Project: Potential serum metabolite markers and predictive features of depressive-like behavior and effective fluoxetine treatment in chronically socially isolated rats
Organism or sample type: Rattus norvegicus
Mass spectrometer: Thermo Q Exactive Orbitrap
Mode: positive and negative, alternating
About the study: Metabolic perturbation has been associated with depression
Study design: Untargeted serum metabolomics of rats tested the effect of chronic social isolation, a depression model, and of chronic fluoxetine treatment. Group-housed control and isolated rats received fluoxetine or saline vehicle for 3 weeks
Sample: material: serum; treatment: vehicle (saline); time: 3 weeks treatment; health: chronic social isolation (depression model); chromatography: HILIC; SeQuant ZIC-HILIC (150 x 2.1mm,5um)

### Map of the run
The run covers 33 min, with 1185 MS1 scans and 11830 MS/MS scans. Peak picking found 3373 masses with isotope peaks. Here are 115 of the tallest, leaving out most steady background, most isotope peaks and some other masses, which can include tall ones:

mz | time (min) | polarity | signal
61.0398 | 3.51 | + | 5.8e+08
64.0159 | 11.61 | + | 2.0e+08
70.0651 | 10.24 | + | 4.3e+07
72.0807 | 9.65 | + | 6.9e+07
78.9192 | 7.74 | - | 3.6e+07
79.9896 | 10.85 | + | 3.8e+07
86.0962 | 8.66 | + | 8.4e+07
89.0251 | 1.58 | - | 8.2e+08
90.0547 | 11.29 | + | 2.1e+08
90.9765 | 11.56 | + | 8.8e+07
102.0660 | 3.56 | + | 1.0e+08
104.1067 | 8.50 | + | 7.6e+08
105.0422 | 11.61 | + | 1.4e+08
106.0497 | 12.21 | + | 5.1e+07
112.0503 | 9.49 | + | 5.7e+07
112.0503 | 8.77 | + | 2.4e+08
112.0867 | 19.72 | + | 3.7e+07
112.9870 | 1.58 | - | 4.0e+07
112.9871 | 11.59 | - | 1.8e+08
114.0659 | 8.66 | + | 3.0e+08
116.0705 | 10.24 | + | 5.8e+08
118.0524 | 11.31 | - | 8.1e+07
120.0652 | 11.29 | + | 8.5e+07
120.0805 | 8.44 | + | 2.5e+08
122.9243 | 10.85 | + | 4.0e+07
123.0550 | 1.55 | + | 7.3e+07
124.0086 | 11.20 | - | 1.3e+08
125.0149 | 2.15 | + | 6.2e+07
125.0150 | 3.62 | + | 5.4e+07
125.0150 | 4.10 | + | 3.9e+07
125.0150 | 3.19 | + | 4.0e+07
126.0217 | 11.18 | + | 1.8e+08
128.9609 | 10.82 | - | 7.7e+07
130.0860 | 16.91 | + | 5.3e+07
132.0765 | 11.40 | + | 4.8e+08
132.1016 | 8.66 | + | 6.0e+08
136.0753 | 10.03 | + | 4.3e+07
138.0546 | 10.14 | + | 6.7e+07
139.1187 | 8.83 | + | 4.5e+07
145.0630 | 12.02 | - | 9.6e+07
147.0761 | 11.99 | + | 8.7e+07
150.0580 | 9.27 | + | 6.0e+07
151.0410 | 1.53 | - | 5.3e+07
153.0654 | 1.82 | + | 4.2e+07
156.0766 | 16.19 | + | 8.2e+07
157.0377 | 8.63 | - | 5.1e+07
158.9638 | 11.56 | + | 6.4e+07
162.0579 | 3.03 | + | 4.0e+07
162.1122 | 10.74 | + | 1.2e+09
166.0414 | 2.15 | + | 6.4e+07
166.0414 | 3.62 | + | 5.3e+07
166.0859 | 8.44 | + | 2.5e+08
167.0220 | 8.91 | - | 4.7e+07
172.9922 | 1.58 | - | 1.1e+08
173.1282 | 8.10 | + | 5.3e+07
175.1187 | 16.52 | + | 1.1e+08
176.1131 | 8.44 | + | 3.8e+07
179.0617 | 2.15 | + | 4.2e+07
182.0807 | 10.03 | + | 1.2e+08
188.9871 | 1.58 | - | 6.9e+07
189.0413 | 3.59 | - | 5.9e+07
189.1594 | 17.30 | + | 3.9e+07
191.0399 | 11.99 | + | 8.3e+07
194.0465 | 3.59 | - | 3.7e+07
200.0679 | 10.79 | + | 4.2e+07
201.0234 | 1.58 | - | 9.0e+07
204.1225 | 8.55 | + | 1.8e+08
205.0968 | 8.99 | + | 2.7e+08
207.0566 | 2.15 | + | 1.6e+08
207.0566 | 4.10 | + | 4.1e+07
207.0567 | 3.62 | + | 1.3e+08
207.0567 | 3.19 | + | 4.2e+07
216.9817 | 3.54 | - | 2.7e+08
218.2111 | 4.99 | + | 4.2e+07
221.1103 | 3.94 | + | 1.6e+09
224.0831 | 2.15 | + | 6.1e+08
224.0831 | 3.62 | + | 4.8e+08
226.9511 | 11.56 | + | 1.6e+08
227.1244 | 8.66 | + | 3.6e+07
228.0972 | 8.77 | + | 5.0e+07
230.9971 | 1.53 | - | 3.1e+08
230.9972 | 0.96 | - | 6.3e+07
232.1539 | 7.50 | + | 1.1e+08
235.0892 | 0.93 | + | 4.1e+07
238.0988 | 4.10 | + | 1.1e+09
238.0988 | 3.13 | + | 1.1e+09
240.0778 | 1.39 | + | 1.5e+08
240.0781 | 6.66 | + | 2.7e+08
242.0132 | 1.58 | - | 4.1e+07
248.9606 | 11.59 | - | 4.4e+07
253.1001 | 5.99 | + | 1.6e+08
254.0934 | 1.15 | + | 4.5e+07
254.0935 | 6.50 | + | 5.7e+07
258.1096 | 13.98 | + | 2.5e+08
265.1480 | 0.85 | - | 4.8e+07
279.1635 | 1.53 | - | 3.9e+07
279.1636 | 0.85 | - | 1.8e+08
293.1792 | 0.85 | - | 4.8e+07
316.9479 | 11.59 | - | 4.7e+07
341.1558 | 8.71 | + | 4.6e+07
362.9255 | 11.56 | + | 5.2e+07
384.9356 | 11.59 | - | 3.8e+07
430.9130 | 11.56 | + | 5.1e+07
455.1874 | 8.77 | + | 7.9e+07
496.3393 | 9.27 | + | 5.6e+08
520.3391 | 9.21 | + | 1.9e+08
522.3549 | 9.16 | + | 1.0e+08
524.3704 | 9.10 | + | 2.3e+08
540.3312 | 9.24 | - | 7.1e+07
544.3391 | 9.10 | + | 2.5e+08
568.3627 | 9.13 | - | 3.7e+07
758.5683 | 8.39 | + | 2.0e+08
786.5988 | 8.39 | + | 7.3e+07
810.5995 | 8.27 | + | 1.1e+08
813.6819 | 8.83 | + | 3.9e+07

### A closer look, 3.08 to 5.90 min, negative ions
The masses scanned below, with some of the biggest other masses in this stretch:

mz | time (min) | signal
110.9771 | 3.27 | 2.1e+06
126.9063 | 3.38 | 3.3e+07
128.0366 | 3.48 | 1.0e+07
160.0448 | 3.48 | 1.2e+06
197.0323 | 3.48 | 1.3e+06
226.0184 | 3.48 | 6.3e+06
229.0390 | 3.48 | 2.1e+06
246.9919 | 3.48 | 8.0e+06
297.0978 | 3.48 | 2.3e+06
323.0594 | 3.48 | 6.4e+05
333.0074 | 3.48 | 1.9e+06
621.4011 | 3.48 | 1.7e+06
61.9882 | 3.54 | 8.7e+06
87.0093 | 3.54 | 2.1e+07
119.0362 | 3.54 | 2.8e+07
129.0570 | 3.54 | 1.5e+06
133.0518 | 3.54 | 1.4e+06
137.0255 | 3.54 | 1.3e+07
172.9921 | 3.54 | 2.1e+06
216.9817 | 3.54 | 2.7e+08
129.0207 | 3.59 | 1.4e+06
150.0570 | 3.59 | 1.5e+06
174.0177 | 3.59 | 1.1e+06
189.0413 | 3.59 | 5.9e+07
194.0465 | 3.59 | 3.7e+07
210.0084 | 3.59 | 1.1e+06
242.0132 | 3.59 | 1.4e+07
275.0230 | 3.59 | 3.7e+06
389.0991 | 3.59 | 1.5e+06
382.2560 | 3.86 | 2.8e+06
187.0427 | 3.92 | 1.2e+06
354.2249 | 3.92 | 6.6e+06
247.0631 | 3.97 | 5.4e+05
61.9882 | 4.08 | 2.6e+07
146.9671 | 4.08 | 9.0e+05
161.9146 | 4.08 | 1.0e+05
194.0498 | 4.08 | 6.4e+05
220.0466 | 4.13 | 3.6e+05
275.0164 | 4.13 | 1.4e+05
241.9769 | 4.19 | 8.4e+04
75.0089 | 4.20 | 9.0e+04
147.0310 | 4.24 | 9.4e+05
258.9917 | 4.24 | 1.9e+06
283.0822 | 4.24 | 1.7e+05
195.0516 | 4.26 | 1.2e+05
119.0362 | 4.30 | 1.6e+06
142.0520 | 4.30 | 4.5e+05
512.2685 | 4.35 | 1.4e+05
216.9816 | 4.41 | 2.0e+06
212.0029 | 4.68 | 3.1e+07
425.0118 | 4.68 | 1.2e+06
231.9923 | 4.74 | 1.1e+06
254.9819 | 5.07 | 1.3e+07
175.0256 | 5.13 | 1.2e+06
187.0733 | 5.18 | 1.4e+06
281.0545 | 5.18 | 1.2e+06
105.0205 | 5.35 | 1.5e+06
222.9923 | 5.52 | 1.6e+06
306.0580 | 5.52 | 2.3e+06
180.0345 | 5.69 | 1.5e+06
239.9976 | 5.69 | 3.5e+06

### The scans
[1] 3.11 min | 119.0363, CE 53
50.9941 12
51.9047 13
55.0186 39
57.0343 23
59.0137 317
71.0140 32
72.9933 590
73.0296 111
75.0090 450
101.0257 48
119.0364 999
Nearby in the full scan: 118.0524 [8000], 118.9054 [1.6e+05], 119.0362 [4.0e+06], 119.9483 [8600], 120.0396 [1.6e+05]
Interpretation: The ion at 59.0137 would be the monomer if this is a proton-bound dimer.

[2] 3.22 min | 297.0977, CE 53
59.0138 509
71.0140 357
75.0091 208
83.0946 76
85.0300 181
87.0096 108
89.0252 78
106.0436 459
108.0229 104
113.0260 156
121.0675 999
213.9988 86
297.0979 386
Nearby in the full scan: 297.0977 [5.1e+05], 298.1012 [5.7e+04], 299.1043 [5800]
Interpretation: C14H17O7-; most likely C14H18O7 as [M-H]-. No structure assigned. Likely class: Organooxygen compounds.
Peak formulas, by exact mass: m/z 297.0979 precursor | m/z 108.0229 C6H4O2-• | m/z 106.0436 C7H6O-• | m/z 89.0252 C3H5O3- | m/z 87.0096 C3H3O3- | m/z 85.0300 C4H5O2- | m/z 75.0091 C2H3O3- | m/z 71.0140 C3H3O2- | m/z 59.0138 C2H3O2-
Chance of each structure for C14H18O7 [M-H]-: 17% 4-ethylphenol glucuronide, CCc1ccc(OC2OC(C(=O)O)C(O)C(O)C2O)cc1 | 5% 6-(3-ethylphenoxy)-3,4,5-trihydroxyoxane-2-carboxylic acid, CCc1cccc(OC2OC(C(=O)O)C(O)C(O)C2O)c1 | 3% CCc1ccccc1OC1OC(C(=O)O)C(O)C(O)C1O (in silico) | 75% not listed

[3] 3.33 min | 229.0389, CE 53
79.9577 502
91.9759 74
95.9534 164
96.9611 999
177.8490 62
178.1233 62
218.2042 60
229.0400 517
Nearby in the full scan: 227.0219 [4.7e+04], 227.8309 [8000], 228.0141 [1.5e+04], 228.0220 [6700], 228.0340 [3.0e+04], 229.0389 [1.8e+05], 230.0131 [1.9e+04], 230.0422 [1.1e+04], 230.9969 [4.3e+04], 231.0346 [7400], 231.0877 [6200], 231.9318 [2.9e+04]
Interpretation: Probably not a sample metabolite as such: calcium adduct ion, CaC8H13O5-.

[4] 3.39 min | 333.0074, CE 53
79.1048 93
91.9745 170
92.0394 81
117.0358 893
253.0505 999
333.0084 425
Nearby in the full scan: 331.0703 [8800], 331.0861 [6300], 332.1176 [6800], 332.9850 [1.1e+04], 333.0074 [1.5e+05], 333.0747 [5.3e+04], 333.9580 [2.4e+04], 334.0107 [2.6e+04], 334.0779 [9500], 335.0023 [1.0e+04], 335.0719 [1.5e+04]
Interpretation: C15H9O7S-; most likely C15H10O7S as [M-H]-. No structure assigned. A better scan would help confirm this.
Peak formulas, by exact mass: m/z 333.0084 precursor | m/z 253.0505 C15H9O4- (loss of SO3) | m/z 117.0358 C8H5O-
Chance of each structure for C15H10O7S [M-H]-: 6% Daidzein 4'-sulfate, O=c1c(-c2ccc(OS(=O)(=O)O)cc2)coc2cc(O)ccc12 | 6% O=c1cc(-c2cccc(OS(=O)(=O)O)c2)oc2cc(O)ccc12 | 3% O=c1cc(-c2ccc(O)cc2)oc2ccc(OS(=O)(=O)O)cc12 (in silico) | 3% O=c1cc(-c2ccc(O)cc2)oc2cc(OS(=O)(=O)O)ccc12 (in silico) | 82% not listed

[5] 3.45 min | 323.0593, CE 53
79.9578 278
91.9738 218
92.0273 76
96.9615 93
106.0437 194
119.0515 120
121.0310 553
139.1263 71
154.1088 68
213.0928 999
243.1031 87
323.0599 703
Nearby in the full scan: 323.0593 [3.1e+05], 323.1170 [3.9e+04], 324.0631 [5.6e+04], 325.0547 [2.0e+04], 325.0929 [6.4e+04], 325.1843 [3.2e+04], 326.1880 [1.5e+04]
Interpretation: Tentative formulas, best first: C15H13ClFN2O3-, score 0.38.

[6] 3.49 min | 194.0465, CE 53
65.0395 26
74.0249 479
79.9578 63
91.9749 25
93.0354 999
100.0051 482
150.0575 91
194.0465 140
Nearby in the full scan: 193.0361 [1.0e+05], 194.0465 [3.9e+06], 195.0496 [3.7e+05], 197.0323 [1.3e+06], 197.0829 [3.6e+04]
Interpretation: Composition C9H8NO4-; not identified further. Likely class: Carboxylic acids and derivatives.
Peak formulas, by exact mass: m/z 194.0465 precursor | m/z 150.0575 C8H8NO2- (loss of CO2) | m/z 100.0051 C3H2NO3- (loss of C6H6O) | m/z 93.0354 C6H5O- | m/z 74.0249 C2H4NO2-

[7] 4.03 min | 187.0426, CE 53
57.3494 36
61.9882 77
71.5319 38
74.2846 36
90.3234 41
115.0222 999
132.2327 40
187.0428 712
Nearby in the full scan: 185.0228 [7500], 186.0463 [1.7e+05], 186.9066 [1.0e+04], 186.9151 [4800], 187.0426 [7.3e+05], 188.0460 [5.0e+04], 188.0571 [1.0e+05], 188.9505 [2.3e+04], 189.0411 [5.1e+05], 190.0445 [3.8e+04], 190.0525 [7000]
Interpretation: C8H11O3S-; most likely C8H12O3S as [M-H]-. No structure assigned. A better scan would help confirm this.
Peak formulas, by exact mass: m/z 187.0428 precursor | m/z 115.0222 C5H7OS- (loss of C3H4O2)

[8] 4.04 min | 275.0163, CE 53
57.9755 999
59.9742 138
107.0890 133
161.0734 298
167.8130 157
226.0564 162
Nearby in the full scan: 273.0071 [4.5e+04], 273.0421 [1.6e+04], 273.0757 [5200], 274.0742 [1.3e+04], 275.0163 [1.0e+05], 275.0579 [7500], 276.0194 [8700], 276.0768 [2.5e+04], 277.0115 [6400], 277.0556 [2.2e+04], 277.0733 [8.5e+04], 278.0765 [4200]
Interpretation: Reads as inorganic or metal-containing ion. A better scan would help confirm this.

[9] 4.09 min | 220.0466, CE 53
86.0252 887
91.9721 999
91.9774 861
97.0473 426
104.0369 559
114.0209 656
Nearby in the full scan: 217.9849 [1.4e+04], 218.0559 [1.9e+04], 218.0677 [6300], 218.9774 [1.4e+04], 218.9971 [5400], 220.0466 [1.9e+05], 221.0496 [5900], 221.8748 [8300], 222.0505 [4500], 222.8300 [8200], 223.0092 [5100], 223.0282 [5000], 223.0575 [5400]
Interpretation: Tentative composition C7H10NO7-. A better scan would help confirm this. Much of the strong signal is not assigned to this ion.

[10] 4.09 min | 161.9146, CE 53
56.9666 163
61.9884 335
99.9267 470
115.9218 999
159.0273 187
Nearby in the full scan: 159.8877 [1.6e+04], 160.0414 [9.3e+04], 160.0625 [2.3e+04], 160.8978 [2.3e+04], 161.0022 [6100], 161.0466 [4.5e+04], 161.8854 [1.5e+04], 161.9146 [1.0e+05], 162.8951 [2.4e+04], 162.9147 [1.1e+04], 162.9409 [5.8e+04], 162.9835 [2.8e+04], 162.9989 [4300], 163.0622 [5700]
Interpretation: Reads as inorganic or metal-containing ion.

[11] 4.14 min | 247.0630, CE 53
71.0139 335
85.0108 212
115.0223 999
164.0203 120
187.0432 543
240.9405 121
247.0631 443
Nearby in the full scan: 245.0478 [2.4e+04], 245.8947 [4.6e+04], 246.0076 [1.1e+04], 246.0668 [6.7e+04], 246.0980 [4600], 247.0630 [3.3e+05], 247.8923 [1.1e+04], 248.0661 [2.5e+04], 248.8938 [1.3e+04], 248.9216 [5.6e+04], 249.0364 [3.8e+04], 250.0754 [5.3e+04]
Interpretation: Mass differences fit C2H4O2 to 187.0432, C5H8O4 to 115.0223, C6H10O5 to 85.0108.

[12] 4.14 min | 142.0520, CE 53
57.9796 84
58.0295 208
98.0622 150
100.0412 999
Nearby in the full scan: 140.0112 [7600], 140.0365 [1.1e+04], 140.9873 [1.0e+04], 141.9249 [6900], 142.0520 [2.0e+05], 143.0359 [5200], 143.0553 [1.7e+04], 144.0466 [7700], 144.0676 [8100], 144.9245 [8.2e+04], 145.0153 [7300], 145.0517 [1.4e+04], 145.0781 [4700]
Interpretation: Tentative composition C6H8NO3-.
Peak formulas, by exact mass: m/z 100.0412 C4H6NO2- (loss of C2H2O) | m/z 98.0622 C5H8NO- (loss of CO2) | m/z 58.0295 C2H4NO- (loss of C4H4O2)

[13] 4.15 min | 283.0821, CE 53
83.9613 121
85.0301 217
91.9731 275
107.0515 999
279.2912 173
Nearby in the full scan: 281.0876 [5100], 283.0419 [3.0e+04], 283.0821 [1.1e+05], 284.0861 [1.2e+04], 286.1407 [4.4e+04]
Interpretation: Tentative composition C13H15O7-.
Peak formulas, by exact mass: m/z 107.0515 C7H7O- | m/z 85.0301 C4H5O2-
Chance of each structure for C13H16O7 [M-H]-: 12% O=C(O)c1ccc(COC2OCC(O)C(O)C2O)cc1 | 88% not listed

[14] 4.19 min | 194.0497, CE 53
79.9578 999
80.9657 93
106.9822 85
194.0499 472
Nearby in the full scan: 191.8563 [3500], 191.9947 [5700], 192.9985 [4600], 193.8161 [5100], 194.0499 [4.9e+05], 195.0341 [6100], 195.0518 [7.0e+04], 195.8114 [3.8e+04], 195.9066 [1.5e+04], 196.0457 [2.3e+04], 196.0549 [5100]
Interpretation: MES, O=S(=O)(O)CCN1CCOCC1; C6H13NO4S, [M-H]-. No standard was run.
Peak formulas, by exact mass: m/z 194.0499 precursor | m/z 80.9657 HO3S-
Chance of each structure for C6H13NO4S [M-H]-: 91% MES, O=S(=O)(O)CCN1CCOCC1 | 9% not listed

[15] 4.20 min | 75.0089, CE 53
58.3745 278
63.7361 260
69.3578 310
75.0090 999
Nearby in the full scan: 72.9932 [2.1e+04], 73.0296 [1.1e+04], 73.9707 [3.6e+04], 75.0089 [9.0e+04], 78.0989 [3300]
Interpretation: Tentative composition C2H3O3-. Possibly formed in the source.

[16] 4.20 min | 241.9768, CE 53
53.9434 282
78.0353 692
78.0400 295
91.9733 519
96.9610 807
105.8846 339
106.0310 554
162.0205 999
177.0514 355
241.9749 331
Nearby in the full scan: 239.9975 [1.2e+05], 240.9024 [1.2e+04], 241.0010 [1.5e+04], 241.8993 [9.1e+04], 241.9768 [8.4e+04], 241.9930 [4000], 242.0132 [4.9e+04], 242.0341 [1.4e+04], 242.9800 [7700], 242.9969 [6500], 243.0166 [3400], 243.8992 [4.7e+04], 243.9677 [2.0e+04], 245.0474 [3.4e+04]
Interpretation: Tentative composition C8H4NO6S-. The spectrum may be mixed.
Peak formulas, by exact mass: m/z 241.9749 precursor | m/z 106.0310 C6H4NO- | m/z 78.0353 C5H4N-

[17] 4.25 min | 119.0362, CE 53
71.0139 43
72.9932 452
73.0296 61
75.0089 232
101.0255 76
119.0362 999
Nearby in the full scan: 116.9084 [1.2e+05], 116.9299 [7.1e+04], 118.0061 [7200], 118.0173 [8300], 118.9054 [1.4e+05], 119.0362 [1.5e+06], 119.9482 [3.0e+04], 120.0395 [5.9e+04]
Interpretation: Mass differences fit H2O to 101.0255.

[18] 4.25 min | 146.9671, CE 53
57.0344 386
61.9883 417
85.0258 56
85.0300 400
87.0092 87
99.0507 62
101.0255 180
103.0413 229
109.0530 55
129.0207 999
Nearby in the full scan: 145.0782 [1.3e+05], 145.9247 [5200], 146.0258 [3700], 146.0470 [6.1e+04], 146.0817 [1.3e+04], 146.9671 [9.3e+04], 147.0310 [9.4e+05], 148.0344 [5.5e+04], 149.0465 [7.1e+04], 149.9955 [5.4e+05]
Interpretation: No confident match or formula. The spectrum may be mixed.

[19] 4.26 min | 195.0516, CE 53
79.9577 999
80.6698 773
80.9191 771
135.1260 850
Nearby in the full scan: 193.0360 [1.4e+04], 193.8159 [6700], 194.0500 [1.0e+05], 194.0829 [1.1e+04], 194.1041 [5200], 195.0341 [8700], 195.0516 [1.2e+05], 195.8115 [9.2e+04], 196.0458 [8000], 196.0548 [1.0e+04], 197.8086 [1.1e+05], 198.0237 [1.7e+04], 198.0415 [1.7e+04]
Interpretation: Tentative composition C6H12NO4S-. The selected precursor is its M+1 isotope peak.

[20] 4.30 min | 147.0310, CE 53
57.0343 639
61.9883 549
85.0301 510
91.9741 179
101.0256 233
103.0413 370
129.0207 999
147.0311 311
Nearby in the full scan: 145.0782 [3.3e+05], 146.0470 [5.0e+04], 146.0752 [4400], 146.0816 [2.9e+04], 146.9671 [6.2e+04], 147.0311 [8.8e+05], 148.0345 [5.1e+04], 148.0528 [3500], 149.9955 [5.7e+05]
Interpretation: Mass differences fit H2O to 129.0207, CO2 to 103.0413, CH2O2 to 101.0256.

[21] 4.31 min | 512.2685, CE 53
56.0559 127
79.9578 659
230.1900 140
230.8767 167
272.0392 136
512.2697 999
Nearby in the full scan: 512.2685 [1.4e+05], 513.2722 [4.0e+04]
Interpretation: Tentative composition C26H42NO7S-. A better scan would help confirm this.
Peak formulas, by exact mass: m/z 512.2697 precursor | m/z 272.0392 C14H10NO3S-

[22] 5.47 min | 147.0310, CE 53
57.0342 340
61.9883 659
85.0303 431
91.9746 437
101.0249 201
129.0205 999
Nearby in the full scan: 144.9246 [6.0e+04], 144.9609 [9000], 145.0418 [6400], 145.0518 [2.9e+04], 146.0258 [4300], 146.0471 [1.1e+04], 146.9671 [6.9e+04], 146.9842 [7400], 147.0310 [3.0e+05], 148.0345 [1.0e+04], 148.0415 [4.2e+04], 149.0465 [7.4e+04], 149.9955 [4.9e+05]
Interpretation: Composition C5H7O5-; not identified further.
Peak formulas, by exact mass: m/z 129.0205 C5H5O4- (loss of H2O) | m/z 101.0249 C4H5O3- (loss of CH2O2) | m/z 85.0303 C4H5O2- (loss of CH2O3) | m/z 57.0342 C3H5O- (loss of C2H2O4)

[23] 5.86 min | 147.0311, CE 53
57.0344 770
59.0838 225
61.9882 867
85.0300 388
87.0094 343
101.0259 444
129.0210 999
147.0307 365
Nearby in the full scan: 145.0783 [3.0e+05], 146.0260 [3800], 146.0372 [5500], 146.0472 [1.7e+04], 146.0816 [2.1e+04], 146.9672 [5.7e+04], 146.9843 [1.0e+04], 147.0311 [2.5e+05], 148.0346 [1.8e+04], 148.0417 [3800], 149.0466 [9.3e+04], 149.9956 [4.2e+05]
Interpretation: Mass differences fit H2O to 129.0210, CH2O2 to 101.0259.

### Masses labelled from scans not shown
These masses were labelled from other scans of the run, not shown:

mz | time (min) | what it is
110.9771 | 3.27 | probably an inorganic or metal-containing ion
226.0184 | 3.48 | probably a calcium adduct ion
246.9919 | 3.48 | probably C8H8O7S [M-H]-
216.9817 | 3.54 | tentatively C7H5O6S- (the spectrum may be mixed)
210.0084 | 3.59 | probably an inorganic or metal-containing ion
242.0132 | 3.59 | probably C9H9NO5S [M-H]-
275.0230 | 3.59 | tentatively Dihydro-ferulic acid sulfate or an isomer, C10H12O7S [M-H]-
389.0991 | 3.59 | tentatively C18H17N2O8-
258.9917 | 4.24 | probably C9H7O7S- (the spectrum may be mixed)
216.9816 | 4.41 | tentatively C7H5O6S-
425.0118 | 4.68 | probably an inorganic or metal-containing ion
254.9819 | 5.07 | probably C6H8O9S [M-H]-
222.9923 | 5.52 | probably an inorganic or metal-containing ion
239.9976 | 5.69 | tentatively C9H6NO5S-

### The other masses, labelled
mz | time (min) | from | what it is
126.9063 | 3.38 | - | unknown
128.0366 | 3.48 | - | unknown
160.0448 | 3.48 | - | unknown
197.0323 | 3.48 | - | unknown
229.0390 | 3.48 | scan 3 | probably a calcium adduct ion
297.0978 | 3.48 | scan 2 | probably C14H18O7 [M-H]-
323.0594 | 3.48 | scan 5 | unknown
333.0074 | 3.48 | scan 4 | probably C15H10O7S [M-H]-
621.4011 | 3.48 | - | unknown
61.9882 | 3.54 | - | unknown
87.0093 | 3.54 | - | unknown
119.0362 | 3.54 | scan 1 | unknown
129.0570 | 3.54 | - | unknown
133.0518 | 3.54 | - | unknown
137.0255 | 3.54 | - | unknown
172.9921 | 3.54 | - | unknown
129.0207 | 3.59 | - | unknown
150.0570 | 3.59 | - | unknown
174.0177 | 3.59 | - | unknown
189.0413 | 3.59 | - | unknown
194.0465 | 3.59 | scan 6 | C9H8NO4-
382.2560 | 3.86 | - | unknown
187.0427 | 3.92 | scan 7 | probably C8H12O3S [M-H]-
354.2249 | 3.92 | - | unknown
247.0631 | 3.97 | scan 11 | unknown
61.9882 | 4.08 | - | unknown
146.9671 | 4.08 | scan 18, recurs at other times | unknown (perhaps background, or a peak's tail)
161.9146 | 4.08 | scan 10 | probably an inorganic or metal-containing ion
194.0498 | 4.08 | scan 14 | MES, C6H13NO4S [M-H]-, usually a lab contaminant
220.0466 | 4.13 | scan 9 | tentatively C7H10NO7- (the spectrum may be mixed)
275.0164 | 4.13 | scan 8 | probably an inorganic or metal-containing ion
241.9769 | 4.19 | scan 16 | tentatively C8H4NO6S- (the spectrum may be mixed)
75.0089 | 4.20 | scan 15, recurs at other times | tentatively C2H3O3- (perhaps background, or a peak's tail)
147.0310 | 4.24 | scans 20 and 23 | unknown
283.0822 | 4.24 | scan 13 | tentatively C13H15O7-
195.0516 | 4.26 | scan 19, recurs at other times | perhaps an isotope peak of C6H12NO4S- (perhaps background, or a peak's tail)
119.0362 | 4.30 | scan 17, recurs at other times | unknown (perhaps background, or a peak's tail)
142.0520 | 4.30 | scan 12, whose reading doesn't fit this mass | unknown
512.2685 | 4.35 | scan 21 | tentatively C26H42NO7S-
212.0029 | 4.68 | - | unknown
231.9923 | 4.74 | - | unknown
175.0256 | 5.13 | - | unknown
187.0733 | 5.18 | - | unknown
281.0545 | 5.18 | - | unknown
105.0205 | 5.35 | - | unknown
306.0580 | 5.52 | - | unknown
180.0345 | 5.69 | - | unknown